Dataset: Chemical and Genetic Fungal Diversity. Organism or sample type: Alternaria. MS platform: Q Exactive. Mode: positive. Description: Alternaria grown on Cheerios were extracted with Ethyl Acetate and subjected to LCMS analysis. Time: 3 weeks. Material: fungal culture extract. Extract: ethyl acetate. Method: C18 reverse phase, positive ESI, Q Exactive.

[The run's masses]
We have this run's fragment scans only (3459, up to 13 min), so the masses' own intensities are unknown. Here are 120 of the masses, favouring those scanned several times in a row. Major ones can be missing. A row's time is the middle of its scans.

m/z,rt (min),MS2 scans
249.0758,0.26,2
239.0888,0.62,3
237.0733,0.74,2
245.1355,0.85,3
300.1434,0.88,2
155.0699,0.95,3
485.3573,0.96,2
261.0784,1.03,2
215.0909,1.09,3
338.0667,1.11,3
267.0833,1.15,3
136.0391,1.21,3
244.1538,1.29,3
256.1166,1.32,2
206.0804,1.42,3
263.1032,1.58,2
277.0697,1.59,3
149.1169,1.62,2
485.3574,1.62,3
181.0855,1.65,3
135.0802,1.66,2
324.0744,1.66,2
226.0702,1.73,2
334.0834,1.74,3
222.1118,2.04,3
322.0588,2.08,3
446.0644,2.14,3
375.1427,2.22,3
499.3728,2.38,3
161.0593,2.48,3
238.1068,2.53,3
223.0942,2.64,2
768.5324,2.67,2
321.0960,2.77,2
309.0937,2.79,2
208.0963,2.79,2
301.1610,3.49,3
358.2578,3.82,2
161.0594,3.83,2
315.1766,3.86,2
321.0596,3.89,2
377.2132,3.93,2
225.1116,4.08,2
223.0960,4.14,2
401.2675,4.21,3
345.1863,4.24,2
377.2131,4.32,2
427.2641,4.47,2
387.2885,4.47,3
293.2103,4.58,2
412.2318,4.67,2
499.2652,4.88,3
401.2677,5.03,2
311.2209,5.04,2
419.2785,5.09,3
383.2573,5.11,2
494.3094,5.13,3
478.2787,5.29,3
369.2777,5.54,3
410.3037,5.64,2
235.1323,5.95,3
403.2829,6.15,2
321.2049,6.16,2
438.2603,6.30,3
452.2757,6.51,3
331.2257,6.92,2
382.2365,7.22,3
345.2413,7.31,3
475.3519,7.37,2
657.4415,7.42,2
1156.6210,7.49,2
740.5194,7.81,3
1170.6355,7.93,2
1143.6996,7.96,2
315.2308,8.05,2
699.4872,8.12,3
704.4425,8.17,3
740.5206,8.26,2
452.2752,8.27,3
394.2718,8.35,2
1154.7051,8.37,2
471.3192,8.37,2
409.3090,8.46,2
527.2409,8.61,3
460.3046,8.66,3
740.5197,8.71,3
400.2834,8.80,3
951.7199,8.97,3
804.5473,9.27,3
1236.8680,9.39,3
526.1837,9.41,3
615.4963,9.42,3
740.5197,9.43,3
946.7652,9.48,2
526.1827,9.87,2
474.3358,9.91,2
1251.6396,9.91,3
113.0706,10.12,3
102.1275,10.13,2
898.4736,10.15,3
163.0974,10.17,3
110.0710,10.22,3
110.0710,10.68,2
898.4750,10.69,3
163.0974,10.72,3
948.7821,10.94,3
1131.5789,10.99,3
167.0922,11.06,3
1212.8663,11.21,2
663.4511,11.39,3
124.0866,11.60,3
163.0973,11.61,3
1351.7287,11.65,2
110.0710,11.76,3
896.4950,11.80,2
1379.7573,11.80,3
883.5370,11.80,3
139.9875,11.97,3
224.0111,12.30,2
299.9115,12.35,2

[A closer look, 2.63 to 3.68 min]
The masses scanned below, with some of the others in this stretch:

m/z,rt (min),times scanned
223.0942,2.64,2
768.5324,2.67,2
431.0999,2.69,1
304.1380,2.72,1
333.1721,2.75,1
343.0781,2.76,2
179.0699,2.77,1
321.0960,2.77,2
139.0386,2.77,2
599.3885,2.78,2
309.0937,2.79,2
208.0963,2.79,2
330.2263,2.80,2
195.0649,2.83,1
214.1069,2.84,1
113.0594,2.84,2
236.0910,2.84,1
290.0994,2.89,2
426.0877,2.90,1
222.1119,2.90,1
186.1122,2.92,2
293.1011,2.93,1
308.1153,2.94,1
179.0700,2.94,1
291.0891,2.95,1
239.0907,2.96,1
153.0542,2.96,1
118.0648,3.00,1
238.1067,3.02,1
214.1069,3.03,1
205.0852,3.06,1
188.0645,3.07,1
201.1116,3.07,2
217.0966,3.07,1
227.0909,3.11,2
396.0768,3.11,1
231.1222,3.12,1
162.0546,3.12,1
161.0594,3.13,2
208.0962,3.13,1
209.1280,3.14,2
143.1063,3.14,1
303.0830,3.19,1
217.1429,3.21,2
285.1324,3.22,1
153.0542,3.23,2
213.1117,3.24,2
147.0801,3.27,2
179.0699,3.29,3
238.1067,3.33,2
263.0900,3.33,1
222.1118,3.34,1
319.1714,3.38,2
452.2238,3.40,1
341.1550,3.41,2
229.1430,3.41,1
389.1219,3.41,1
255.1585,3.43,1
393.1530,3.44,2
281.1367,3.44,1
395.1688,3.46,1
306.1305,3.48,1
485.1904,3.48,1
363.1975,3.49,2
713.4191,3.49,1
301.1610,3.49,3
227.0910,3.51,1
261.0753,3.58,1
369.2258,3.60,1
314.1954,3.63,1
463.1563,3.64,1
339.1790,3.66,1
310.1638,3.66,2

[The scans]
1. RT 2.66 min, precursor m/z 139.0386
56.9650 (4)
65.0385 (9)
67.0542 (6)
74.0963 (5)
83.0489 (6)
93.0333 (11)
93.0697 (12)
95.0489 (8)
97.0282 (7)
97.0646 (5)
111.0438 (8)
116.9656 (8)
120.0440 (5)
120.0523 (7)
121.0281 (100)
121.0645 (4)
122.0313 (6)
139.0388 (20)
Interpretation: Ion formula C7H7O3+; adduct and structure open. Confidence 1.00.
Assigned peaks:
65.0385: C5H5+ (C2H2O3 lost)
67.0542: C5H7+ (C2O3 lost)
83.0489: C5H7O+ (C2O2 lost)
93.0333: C6H5O+ (CH2O2 lost)
95.0489: C6H7O+ (CO2 lost)
97.0282: C5H5O2+ (C2H2O lost)
111.0438: C6H7O2+ (CO lost)
121.0281: C7H5O2+ (H2O lost)
139.0388: C7H7O3+ (precursor)

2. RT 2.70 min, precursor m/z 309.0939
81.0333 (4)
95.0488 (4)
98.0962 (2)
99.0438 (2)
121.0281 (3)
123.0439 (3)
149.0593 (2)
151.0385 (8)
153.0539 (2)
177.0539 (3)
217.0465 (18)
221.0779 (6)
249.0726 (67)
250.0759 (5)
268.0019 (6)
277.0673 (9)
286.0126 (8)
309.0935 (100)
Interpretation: Ion C13H18NaO7+, likely [M+Na]+ of C13H18O7; structure open. Confidence 0.98.
Assigned peaks:
81.0333: C5H5O+
95.0488: C6H7O+
121.0281: C7H5O2+
123.0439: C7H7O2+
151.0385: C8H7O3+
177.0539: C10H9O3+
217.0465: C10H10NaO4+ (C3H8O3 lost)
221.0779: C10H14NaO4+ (C3H4O3 lost)
249.0726: C11H14NaO5+ (C2H4O2 lost)
277.0673: C12H14NaO6+ (CH4O lost)
309.0935: C13H18NaO7+ (precursor)

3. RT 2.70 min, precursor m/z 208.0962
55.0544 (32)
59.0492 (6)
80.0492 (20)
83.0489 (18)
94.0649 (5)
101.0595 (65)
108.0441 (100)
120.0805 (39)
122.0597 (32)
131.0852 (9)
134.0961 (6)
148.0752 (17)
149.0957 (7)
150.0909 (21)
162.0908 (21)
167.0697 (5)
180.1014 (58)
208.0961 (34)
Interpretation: Ion formula C11H14NO3+; adduct and structure open. Confidence 0.99.
Chance of each structure:
5-[2-formyl-5-(hydroxymethyl)pyrrol-1-yl]pentanoic acid, O=Cc1ccc(CO)n1CCCCC(=O)O as [M+H-H2O]+ (in silico) (0.06)
CC(C)C1C(=O)OCc2ccc(C=O)n21 as [M+H]+ (0.06)
CC(CC(=O)O)Cn1c(C=O)ccc1CO as [M+H-H2O]+ (in silico) (0.03)
other (0.85)
Assigned peaks:
55.0544: C4H7+
59.0492: C3H7O+
80.0492: C5H6N+
83.0489: C5H7O+
94.0649: C6H8N+
101.0595: C5H9O2+
108.0441: C6H6NO+
120.0805: C8H10N+ (C3H4O3 lost)
122.0597: C7H8NO+ (C4H6O2 lost)
131.0852: C10H11+ (CH3NO3 lost)
134.0961: C9H12N+ (C2H2O3 lost)
148.0752: C9H10NO+ (C2H4O2 lost)
149.0957: C10H13O+ (CHNO2 lost)
150.0909: C9H12NO+ (C2H2O2 lost)
162.0908: C10H12NO+ (CH2O2 lost)
167.0697: C9H11O3+ (C2H3N lost)
180.1014: C10H14NO2+ (CO lost)
208.0961: C11H14NO3+ (precursor)

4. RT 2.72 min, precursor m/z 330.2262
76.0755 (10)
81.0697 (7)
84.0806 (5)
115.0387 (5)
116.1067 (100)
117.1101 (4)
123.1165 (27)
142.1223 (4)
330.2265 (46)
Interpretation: Ion C17H32NO5+, likely [M+H]+ of C17H31NO5; structure open. Confidence 0.97. Likely class: Fatty Acyls.
Chance of each structure for C17H31NO5 [M+H]+:
COCCN1C(C)(C)CC(OC(=O)CCCC(=O)O)CC1(C)C (in silico) (0.09)
COCCN1C(C)(C)CC(OC(=O)CCC(=O)OC)CC1(C)C (in silico) (0.06)
other (0.85)
Assigned peaks:
76.0755: C3H10NO+
81.0697: C6H9+
84.0806: C5H10N+
115.0387: C5H7O3+
116.1067: C6H14NO+
123.1165: C9H15+
330.2265: C17H32NO5+ (precursor)

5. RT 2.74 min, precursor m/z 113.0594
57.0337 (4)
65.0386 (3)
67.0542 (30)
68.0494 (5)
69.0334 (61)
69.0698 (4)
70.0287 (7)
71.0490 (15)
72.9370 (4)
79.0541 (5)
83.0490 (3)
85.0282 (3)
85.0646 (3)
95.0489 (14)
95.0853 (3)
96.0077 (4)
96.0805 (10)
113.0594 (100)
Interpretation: Ion formula C6H9O2+; adduct and structure open. Confidence 1.00.
Assigned peaks:
57.0337: C3H5O+ (C3H4O lost)
65.0386: C5H5+ (CH4O2 lost)
67.0542: C5H7+ (CH2O2 lost)
69.0334: C4H5O+ (C2H4O lost)
69.0698: C5H9+ (CO2 lost)
71.0490: C4H7O+ (C2H2O lost)
83.0490: C5H7O+ (CH2O lost)
85.0282: C4H5O2+ (C2H4 lost)
85.0646: C5H9O+ (CO lost)
95.0489: C6H7O+ (H2O lost)
113.0594: C6H9O2+ (precursor)

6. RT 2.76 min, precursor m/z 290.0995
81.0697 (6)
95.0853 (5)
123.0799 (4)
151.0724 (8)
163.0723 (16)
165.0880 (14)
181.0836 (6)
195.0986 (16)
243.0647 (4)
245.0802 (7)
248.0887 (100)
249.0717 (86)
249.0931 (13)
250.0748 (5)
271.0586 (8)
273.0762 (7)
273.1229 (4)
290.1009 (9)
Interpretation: Ion formula C13H17NNaO5+; adduct and structure open. This ion alone may not settle the call. Confidence 0.90.
Assigned peaks:
81.0697: C6H9+
95.0853: C7H11+
123.0799: C8H11O+
151.0724: C7H12NaO2+
163.0723: C8H12NaO2+
165.0880: C8H14NaO2+
181.0836: C8H14NaO3+
248.0887: C11H15NNaO4+ (C2H2O lost)
249.0717: C11H14NaO5+ (C2H3N lost)
290.1009: C13H17NNaO5+ (precursor)

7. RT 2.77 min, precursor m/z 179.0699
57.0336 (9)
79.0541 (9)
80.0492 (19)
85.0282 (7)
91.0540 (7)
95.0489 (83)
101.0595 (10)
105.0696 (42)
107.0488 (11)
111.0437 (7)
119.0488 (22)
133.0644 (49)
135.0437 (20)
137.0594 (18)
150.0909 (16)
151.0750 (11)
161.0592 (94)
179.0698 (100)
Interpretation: Ion C10H11O3+, likely [M+H]+ of C10H10O3; structure open. Confidence 0.85.
Assigned peaks:
57.0336: C3H5O+
79.0541: C6H7+
85.0282: C4H5O2+ (C6H6O lost)
91.0540: C7H7+ (C3H4O3 lost)
95.0489: C6H7O+ (C4H4O2 lost)
105.0696: C8H9+ (C2H2O3 lost)
107.0488: C7H7O+ (C3H4O2 lost)
111.0437: C6H7O2+ (C4H4O lost)
119.0488: C8H7O+ (C2H4O2 lost)
133.0644: C9H9O+ (CH2O2 lost)
135.0437: C8H7O2+ (C2H4O lost)
137.0594: C8H9O2+ (C2H2O lost)
151.0750: C9H11O2+ (CO lost)
161.0592: C10H9O2+ (H2O lost)
179.0698: C10H11O3+ (precursor)

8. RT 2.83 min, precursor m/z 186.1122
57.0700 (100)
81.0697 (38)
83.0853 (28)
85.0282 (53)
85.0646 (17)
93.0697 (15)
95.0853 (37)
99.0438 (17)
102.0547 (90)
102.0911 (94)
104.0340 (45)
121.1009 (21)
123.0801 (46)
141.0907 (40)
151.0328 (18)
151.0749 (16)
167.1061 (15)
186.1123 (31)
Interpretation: Ion formula C9H16NO3+; adduct and structure open. Confidence 0.93.
Assigned peaks:
57.0700: C4H9+
81.0697: C6H9+
83.0853: C6H11+
85.0282: C4H5O2+
85.0646: C5H9O+
93.0697: C7H9+ (C2H7NO3 lost)
95.0853: C7H11+ (C2H5NO3 lost)
99.0438: C5H7O2+ (C4H9NO lost)
102.0547: C4H8NO2+ (C5H8O lost)
102.0911: C5H12NO+ (C4H4O2 lost)
104.0340: C3H6NO3+ (C6H10 lost)
123.0801: C8H11O+ (CH5NO2 lost)
141.0907: C8H13O2+ (CH3NO lost)
151.0749: C9H11O2+ (H2O + NH3 lost)
186.1123: C9H16NO3+ (precursor)

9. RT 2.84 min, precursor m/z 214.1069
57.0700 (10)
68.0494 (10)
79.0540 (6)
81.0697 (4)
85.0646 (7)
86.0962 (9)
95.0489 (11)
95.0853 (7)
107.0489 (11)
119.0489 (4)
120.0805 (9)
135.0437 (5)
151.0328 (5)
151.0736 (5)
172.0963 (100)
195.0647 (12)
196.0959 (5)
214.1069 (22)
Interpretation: Ion formula C10H16NO4+; adduct and structure open. Confidence 1.00.
Assigned peaks:
57.0700: C4H9+
79.0540: C6H7+
81.0697: C6H9+
85.0646: C5H9O+
95.0489: C6H7O+
95.0853: C7H11+
107.0489: C7H7O+
119.0489: C8H7O+
135.0437: C8H7O2+
172.0963: C8H14NO3+ (C2H2O lost)
196.0959: C10H14NO3+ (H2O lost)
214.1069: C10H16NO4+ (precursor)

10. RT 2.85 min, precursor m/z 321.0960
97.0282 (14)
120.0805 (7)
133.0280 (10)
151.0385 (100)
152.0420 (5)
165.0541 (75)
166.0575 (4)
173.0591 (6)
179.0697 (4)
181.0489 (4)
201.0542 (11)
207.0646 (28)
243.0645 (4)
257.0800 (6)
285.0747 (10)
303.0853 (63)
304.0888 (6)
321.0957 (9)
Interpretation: Best ion formula, uncertain: C16H17O7+. Confidence 0.88.
Assigned peaks:
97.0282: C5H5O2+
133.0280: C8H5O2+
151.0385: C8H7O3+
165.0541: C9H9O3+
173.0591: C11H9O2+
179.0697: C10H11O3+
181.0489: C9H9O4+
201.0542: C12H9O3+
207.0646: C11H11O4+
243.0645: C14H11O4+ (C2H6O3 lost)
257.0800: C15H13O4+ (CH2O2 + H2O lost)
285.0747: C16H13O5+ (2 H2O lost)
303.0853: C16H15O6+ (H2O lost)
321.0957: C16H17O7+ (precursor)

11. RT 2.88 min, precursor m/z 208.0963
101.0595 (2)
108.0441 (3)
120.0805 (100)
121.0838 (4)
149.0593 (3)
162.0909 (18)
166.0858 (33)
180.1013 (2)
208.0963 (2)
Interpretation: [M+H]+, C11H13NO3, CC(=O)NC(Cc1ccccc1)C(=O)O, N-acetylphenylalanine [level 2]. Belongs to Carboxylic acids and derivatives.
Assigned peaks:
120.0805: C8H10N+ phenylalanine immonium
149.0593: C9H9O2+ (*C(Cc1ccccc1)C(=O)O)
162.0909: C10H12NO+ (CH2O2 lost)
166.0858: C9H12NO2+ (C2H2O lost)
208.0963: C11H14NO3+ (precursor)

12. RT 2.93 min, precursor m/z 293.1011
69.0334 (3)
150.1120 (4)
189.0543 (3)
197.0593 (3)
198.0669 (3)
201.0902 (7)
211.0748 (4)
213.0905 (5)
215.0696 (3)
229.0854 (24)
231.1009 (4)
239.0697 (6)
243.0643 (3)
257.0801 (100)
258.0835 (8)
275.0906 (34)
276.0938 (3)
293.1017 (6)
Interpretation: Formula C15H16O6, ion [M+H]+. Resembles Altenuene (COc1cc(O)c2c(c1)C1=CC(O)C(O)CC1(C)OC2=O) but not peak for peak; possibly an isomer. Belongs to Organoheterocyclic compounds / Benzopyrans.
Assigned peaks:
69.0334: C4H5O+
197.0593: C13H9O2+
201.0902: C13H13O2+ (C2H4O4 lost)
211.0748: C14H11O2+
213.0905: C14H13O2+ (CH4O4 lost)
215.0696: C13H11O3+ (C2H6O3 lost)
229.0854: C14H13O3+ (CH2O2 + H2O lost)
231.1009: C14H15O3+ (CH2O3 lost)
239.0697: C15H11O3+ (3 H2O lost)
257.0801: C15H13O4+ (2 H2O lost)
275.0906: C15H15O5+ (H2O lost)
293.1017: C15H17O6+ (precursor)

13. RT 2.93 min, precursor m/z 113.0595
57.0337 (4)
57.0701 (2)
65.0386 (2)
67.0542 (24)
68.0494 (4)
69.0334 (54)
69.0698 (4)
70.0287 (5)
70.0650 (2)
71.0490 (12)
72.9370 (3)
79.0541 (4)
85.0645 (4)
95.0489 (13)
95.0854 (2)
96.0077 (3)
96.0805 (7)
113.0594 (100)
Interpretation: Ion formula C6H9O2+; adduct and structure open. Possibly formed in the source. Confidence 1.00.
Assigned peaks:
57.0337: C3H5O+ (C3H4O lost)
67.0542: C5H7+ (CH2O2 lost)
69.0334: C4H5O+ (C2H4O lost)
69.0698: C5H9+ (CO2 lost)
71.0490: C4H7O+ (C2H2O lost)
85.0645: C5H9O+ (CO lost)
95.0489: C6H7O+ (H2O lost)
113.0594: C6H9O2+ (precursor)

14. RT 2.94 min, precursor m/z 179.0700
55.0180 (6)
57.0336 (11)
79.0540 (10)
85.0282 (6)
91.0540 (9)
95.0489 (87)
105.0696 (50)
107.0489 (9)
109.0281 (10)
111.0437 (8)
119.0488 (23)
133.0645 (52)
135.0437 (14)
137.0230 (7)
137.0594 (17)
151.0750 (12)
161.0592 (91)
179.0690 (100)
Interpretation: Ion formula C10H11O3+; adduct and structure open. Confidence 1.00.
Assigned peaks:
55.0180: C3H3O+
57.0336: C3H5O+
79.0540: C6H7+
85.0282: C4H5O2+ (C6H6O lost)
91.0540: C7H7+ (C3H4O3 lost)
95.0489: C6H7O+ (C4H4O2 lost)
105.0696: C8H9+ (C2H2O3 lost)
107.0489: C7H7O+ (C3H4O2 lost)
109.0281: C6H5O2+ (C4H6O lost)
111.0437: C6H7O2+ (C4H4O lost)
119.0488: C8H7O+ (C2H4O2 lost)
133.0645: C9H9O+ (CH2O2 lost)
135.0437: C8H7O2+ (C2H4O lost)
137.0230: C7H5O3+ (C3H6 lost)
137.0594: C8H9O2+ (C2H2O lost)
151.0750: C9H11O2+ (CO lost)
161.0592: C10H9O2+ (H2O lost)
179.0690: C10H11O3+ (precursor)

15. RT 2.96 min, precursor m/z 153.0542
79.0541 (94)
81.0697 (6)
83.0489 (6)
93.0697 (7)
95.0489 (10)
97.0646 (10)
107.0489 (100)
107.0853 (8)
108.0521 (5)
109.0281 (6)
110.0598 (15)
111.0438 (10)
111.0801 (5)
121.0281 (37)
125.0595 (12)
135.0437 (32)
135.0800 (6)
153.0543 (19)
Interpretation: Ion formula C8H9O3+; adduct and structure open. Confidence 1.00.
Assigned peaks:
79.0541: C6H7+ (C2H2O3 lost)
81.0697: C6H9+ (C2O3 lost)
83.0489: C5H7O+ (C3H2O2 lost)
95.0489: C6H7O+ (C2H2O2 lost)
97.0646: C6H9O+ (C2O2 lost)
107.0489: C7H7O+ (CH2O2 lost)
109.0281: C6H5O2+ (C2H4O lost)
111.0438: C6H7O2+ (C2H2O lost)
121.0281: C7H5O2+ (CH4O lost)
125.0595: C7H9O2+ (CO lost)
135.0437: C8H7O2+ (H2O lost)
153.0543: C8H9O3+ (precursor)

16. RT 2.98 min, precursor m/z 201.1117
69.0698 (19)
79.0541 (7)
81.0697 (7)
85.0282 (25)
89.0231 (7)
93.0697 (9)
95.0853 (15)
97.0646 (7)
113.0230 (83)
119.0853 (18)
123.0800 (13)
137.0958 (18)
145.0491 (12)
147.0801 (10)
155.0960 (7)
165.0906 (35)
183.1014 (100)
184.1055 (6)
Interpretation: Ion formula C10H17O4+; adduct and structure open. Confidence 1.00.
Assigned peaks:
69.0698: C5H9+
79.0541: C6H7+
81.0697: C6H9+
85.0282: C4H5O2+
89.0231: C3H5O3+
93.0697: C7H9+
95.0853: C7H11+
97.0646: C6H9O+
113.0230: C5H5O3+ (C5H12O lost)
119.0853: C9H11+
123.0800: C8H11O+ (C2H6O3 lost)
137.0958: C9H13O+ (CH2O2 + H2O lost)
145.0491: C6H9O4+ (C4H8 lost)
147.0801: C10H11O+ (3 H2O lost)
165.0906: C10H13O2+ (2 H2O lost)
183.1014: C10H15O3+ (H2O lost)

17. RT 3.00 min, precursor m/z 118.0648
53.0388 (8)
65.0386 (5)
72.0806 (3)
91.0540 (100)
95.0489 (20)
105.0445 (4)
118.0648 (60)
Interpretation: Ion formula C8H8N+; adduct and structure open. Confidence 1.00.
Assigned peaks:
53.0388: C4H5+ (C4H3N lost)
65.0386: C5H5+ (C3H3N lost)
91.0540: C7H7+ (HCN lost)
118.0648: C8H8N+ (precursor)

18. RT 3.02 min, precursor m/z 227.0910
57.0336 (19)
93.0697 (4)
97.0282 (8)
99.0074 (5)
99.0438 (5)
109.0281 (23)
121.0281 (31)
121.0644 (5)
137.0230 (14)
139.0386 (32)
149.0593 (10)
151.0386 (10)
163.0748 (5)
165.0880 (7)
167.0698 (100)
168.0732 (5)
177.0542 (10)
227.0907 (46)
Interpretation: Ion C11H15O5+, likely [M+H]+ of C11H14O5; structure open. Confidence 0.83.
Chance of each structure for C11H14O5 [M+H]+:
Sarracenin, COC(=O)C1=COC2OC3CC1C2C(C)O3 (0.20)
COC(=O)C1=COC2OC3OC(C)CC2C13 (0.06)
(2'-oxodelitpyrone A, CCC(=O)C(O)c1c(OC)cc(=O)oc1C (0.03)
other (0.71)
Assigned peaks:
57.0336: C3H5O+
97.0282: C5H5O2+
99.0074: C4H3O3+
99.0438: C5H7O2+
109.0281: C6H5O2+
121.0281: C7H5O2+
121.0644: C8H9O+
137.0230: C7H5O3+ (C4H10O2 lost)
139.0386: C7H7O3+ (C4H8O2 lost)
149.0593: C9H9O2+ (C2H6O3 lost)
151.0386: C8H7O3+ (C3H8O2 lost)
163.0748: C10H11O2+ (CH2O2 + H2O lost)
167.0698: C9H11O3+ (C2H4O2 lost)
177.0542: C10H9O3+
227.0907: C11H15O5+ (precursor)

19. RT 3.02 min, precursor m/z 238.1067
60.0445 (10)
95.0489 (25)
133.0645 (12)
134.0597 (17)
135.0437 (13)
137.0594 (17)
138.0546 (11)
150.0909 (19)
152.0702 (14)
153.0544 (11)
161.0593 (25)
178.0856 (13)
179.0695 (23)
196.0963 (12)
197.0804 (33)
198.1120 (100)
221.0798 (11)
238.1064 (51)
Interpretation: Ion formula C12H16NO4+; adduct and structure open. Confidence 0.99.
Assigned peaks:
60.0445: C2H6NO+
95.0489: C6H7O+
133.0645: C9H9O+
134.0597: C8H8NO+
135.0437: C8H7O2+
137.0594: C8H9O2+
138.0546: C7H8NO2+
150.0909: C9H12NO+ (C3H4O3 lost)
152.0702: C8H10NO2+ (C4H6O2 lost)
153.0544: C8H9O3+ (C4H7NO lost)
161.0593: C10H9O2+ (C2H7NO2 lost)
178.0856: C10H12NO2+ (C2H4O2 lost)
179.0695: C10H11O3+ (C2H5NO lost)
196.0963: C10H14NO3+ (C2H2O lost)
197.0804: C10H13O4+ (C2H3N lost)
221.0798: C12H13O4+ (NH3 lost)
238.1064: C12H16NO4+ (precursor)

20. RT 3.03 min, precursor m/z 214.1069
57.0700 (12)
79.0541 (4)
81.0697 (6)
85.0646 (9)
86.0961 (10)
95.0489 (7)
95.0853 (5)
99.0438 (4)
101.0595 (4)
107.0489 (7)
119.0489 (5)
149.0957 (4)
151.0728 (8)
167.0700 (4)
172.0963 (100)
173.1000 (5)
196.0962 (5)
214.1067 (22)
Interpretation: Ion formula C10H16NO4+; adduct and structure open. Confidence 1.00.
Assigned peaks:
57.0700: C4H9+
81.0697: C6H9+
85.0646: C5H9O+
86.0961: C5H12N+
95.0489: C6H7O+
95.0853: C7H11+
101.0595: C5H9O2+
107.0489: C7H7O+
119.0489: C8H7O+
167.0700: C9H11O3+ (CH5NO lost)
172.0963: C8H14NO3+ (C2H2O lost)
196.0962: C10H14NO3+ (H2O lost)
214.1067: C10H16NO4+ (precursor)

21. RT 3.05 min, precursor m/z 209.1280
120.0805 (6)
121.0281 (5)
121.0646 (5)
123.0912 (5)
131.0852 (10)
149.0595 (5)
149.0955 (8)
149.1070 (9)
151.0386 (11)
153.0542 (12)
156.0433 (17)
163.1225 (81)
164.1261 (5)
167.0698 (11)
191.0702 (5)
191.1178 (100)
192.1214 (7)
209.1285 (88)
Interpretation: Ion formula C11H17N2O2+; adduct and structure open. Confidence 0.99.
Assigned peaks:
120.0805: C8H10N+ (C3H7NO2 lost)
121.0281: C7H5O2+ (C4H12N2 lost)
121.0646: C8H9O+ (C3H8N2O lost)
123.0912: C7H11N2+ (C4H6O2 lost)
131.0852: C10H11+ (CH6N2O2 lost)
149.0595: C9H9O2+ (C2H8N2 lost)
149.0955: C10H13O+ (CH4N2O lost)
149.1070: C9H13N2+ (C2H4O2 lost)
163.1225: C10H15N2+ (CH2O2 lost)
191.1178: C11H15N2O+ (H2O lost)
209.1285: C11H17N2O2+ (precursor)

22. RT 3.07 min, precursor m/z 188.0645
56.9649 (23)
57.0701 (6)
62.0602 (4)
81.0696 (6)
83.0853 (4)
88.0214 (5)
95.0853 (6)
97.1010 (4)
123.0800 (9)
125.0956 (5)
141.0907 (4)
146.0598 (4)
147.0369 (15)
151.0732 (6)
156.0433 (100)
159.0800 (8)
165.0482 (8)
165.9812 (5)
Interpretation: Formula: undetermined. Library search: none.

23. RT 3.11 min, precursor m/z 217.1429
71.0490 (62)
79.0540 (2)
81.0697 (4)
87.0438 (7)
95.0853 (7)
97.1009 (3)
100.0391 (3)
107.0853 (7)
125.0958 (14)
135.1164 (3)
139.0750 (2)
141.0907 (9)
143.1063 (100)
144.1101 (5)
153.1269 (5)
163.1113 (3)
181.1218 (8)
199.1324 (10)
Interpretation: Ion C11H21O4+, likely [M+H]+ of C11H20O4; structure open. Confidence 0.93.
Assigned peaks:
71.0490: C4H7O+
81.0697: C6H9+
87.0438: C4H7O2+
95.0853: C7H11+
107.0853: C8H11+
125.0958: C8H13O+ (C3H8O3 lost)
141.0907: C8H13O2+ (C3H8O2 lost)
143.1063: C8H15O2+ (C3H6O2 lost)
153.1269: C10H17O+ (CH2O2 + H2O lost)
181.1218: C11H17O2+ (2 H2O lost)
199.1324: C11H19O3+ (H2O lost)

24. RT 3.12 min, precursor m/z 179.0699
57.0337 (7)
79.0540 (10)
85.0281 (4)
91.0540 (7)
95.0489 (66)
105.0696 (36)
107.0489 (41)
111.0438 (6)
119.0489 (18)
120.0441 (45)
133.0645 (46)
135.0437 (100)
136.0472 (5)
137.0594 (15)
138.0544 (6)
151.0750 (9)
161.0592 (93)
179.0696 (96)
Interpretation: Ion C10H11O3+, likely [M+H]+ of C10H10O3; structure open. Confidence 0.88.
Chance of each structure for C10H10O3 [M+H]+:
3-methyl-3,4-dihydro-1H-isochromene-5,8-dione, CC1CC2=C(CO1)C(=O)C=CC2=O (0.12)
other (0.88)
Assigned peaks:
57.0337: C3H5O+
79.0540: C6H7+
85.0281: C4H5O2+ (C6H6O lost)
91.0540: C7H7+ (C3H4O3 lost)
95.0489: C6H7O+ (C4H4O2 lost)
105.0696: C8H9+ (C2H2O3 lost)
107.0489: C7H7O+ (C3H4O2 lost)
111.0438: C6H7O2+ (C4H4O lost)
119.0489: C8H7O+ (C2H4O2 lost)
133.0645: C9H9O+ (CH2O2 lost)
135.0437: C8H7O2+ (C2H4O lost)
137.0594: C8H9O2+ (C2H2O lost)
151.0750: C9H11O2+ (CO lost)
161.0592: C10H9O2+ (H2O lost)
179.0696: C10H11O3+ (precursor)

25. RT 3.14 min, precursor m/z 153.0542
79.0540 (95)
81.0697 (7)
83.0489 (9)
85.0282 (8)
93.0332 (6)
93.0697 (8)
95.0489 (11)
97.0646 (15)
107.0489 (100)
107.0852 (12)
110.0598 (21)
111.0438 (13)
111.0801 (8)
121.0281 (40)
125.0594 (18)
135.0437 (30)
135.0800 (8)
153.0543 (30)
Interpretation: Ion formula C8H9O3+; adduct and structure open. Confidence 1.00.
Assigned peaks:
79.0540: C6H7+ (C2H2O3 lost)
81.0697: C6H9+ (C2O3 lost)
83.0489: C5H7O+ (C3H2O2 lost)
85.0282: C4H5O2+ (C4H4O lost)
93.0332: C6H5O+ (C2H4O2 lost)
95.0489: C6H7O+ (C2H2O2 lost)
97.0646: C6H9O+ (C2O2 lost)
107.0489: C7H7O+ (CH2O2 lost)
111.0438: C6H7O2+ (C2H2O lost)
121.0281: C7H5O2+ (CH4O lost)
125.0594: C7H9O2+ (CO lost)
135.0437: C8H7O2+ (H2O lost)
153.0543: C8H9O3+ (precursor)

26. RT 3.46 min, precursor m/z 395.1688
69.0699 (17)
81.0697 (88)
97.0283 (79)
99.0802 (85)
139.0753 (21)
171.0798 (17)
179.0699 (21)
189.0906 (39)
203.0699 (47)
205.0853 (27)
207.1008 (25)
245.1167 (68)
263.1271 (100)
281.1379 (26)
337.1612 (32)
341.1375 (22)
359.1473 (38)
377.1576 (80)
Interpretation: Ion C20H27O8+, likely [M+H]+ of C20H26O8; structure open. Confidence 0.93.
Assigned peaks:
69.0699: C5H9+
81.0697: C6H9+
97.0283: C5H5O2+
99.0802: C6H11O+
139.0753: C8H11O2+
171.0798: C12H11O+
179.0699: C10H11O3+
189.0906: C12H13O2+
203.0699: C12H11O3+
205.0853: C12H13O3+
207.1008: C12H15O3+
245.1167: C15H17O3+
263.1271: C15H19O4+
281.1379: C15H21O5+
341.1375: C20H21O5+ (3 H2O lost)
359.1473: C20H23O6+ (2 H2O lost)
377.1576: C20H25O7+ (H2O lost)

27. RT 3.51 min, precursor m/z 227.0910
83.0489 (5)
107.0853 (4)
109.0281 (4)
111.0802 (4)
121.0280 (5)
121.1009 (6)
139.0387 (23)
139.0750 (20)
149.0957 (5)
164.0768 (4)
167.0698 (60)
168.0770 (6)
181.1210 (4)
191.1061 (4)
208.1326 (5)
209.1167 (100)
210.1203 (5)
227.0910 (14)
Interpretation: Best ion formula, uncertain: C11H15O5+. Confidence 0.63.
Assigned peaks:
83.0489: C5H7O+
121.0280: C7H5O2+
121.1009: C9H13+
139.0387: C7H7O3+ (C4H8O2 lost)
139.0750: C8H11O2+ (C3H4O3 lost)
149.0957: C10H13O+ (CH2O4 lost)
167.0698: C9H11O3+ (C2H4O2 lost)
227.0910: C11H15O5+ (precursor)

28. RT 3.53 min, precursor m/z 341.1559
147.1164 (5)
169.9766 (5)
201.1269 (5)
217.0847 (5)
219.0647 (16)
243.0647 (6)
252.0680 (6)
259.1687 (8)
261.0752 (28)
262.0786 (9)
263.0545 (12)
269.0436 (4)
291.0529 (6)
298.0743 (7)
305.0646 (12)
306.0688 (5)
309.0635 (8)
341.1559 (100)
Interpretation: Ion formula C15H26NaO7+; adduct and structure open. A better scan would help confirm this.

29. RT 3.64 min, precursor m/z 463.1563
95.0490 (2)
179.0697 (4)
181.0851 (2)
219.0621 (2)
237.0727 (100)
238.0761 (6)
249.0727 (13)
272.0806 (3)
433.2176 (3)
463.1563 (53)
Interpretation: Ion C21H28NaO10+, likely [M+Na]+ of C21H28O10; structure open. Confidence 0.96. Likely class: Prenol lipids.
Assigned peaks:
179.0697: C10H11O3+
237.0727: C10H14NaO5+
249.0727: C11H14NaO5+
463.1563: C21H28NaO10+ (precursor)

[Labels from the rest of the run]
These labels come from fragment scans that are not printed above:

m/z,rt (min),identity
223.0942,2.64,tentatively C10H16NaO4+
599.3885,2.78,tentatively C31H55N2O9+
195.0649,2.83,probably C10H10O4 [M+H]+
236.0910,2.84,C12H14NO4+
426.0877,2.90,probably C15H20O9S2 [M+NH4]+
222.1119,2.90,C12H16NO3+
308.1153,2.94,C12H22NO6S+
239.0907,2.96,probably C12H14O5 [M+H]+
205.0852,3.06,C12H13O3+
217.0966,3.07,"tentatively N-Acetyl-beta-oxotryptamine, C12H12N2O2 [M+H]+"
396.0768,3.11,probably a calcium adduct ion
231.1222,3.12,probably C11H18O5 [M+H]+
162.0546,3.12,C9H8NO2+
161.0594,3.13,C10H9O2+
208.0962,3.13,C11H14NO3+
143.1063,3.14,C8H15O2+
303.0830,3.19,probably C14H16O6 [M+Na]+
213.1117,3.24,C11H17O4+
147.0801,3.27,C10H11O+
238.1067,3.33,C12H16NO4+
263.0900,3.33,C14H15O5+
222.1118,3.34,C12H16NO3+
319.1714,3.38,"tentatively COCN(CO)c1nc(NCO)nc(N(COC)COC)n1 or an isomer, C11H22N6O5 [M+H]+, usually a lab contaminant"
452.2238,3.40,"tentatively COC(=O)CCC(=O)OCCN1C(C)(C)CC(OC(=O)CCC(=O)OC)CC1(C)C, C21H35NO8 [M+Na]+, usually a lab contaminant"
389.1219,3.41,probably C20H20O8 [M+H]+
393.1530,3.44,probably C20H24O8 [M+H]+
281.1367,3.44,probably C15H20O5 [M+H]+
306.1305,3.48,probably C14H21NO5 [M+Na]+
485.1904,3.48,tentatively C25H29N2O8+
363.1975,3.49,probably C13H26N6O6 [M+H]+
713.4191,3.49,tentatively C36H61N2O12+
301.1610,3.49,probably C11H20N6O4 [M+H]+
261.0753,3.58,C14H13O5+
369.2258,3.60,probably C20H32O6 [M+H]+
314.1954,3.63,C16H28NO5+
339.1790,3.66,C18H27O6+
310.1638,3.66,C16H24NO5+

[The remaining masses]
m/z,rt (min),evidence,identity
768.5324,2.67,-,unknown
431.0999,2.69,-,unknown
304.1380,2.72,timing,probably [M+NH4]+ of the molecule that gives 309.0937 (C13H18O7)
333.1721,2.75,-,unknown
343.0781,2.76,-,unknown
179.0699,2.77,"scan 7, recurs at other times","probably C10H10O3 [M+H]+ (perhaps background, or a peak's tail)"
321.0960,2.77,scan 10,tentatively C16H17O7+
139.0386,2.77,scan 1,C7H7O3+
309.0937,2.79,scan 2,probably C13H18O7 [M+Na]+
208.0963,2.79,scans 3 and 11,"putatively N-acetylphenylalanine, C11H13NO3 [M+H]+"
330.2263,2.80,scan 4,probably C17H31NO5 [M+H]+
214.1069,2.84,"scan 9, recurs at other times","C10H16NO4+ (perhaps background, or a peak's tail)"
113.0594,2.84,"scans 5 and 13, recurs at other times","C6H9O2+ (perhaps background, or a peak's tail)"
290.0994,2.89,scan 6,probably C13H17NNaO5+
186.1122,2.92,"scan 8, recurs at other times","C9H16NO3+ (perhaps background, or a peak's tail)"
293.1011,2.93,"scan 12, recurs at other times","tentatively Altenuene or an isomer, C15H16O6 [M+H]+ (perhaps background, or a peak's tail)"
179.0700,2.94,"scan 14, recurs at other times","C10H11O3+ (perhaps background, or a peak's tail)"
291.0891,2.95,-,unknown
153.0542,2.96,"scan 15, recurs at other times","C8H9O3+ (perhaps background, or a peak's tail)"
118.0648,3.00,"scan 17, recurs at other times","C8H8N+ (perhaps background, or a peak's tail)"
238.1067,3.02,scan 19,C12H16NO4+
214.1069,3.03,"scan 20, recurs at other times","C10H16NO4+ (perhaps background, or a peak's tail)"
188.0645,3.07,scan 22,unknown
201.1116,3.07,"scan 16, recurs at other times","C10H17O4+ (perhaps background, or a peak's tail)"
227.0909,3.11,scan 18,probably C11H14O5 [M+H]+
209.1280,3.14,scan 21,C11H17N2O2+
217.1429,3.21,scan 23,probably C11H20O4 [M+H]+
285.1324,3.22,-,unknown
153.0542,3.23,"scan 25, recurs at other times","C8H9O3+ (perhaps background, or a peak's tail)"
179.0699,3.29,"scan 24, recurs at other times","probably C10H10O3 [M+H]+ (perhaps background, or a peak's tail)"
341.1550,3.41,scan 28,probably C15H26NaO7+
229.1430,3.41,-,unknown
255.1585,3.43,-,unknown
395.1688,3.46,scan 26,probably C20H26O8 [M+H]+
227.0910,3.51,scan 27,tentatively C11H15O5+
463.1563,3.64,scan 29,probably C21H28O10 [M+Na]+

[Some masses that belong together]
- At 2.79 min, 2 masses probably come from one molecule, C13H18O7: 309.0937 [M+Na]+ and 304.1380 [M+NH4]+.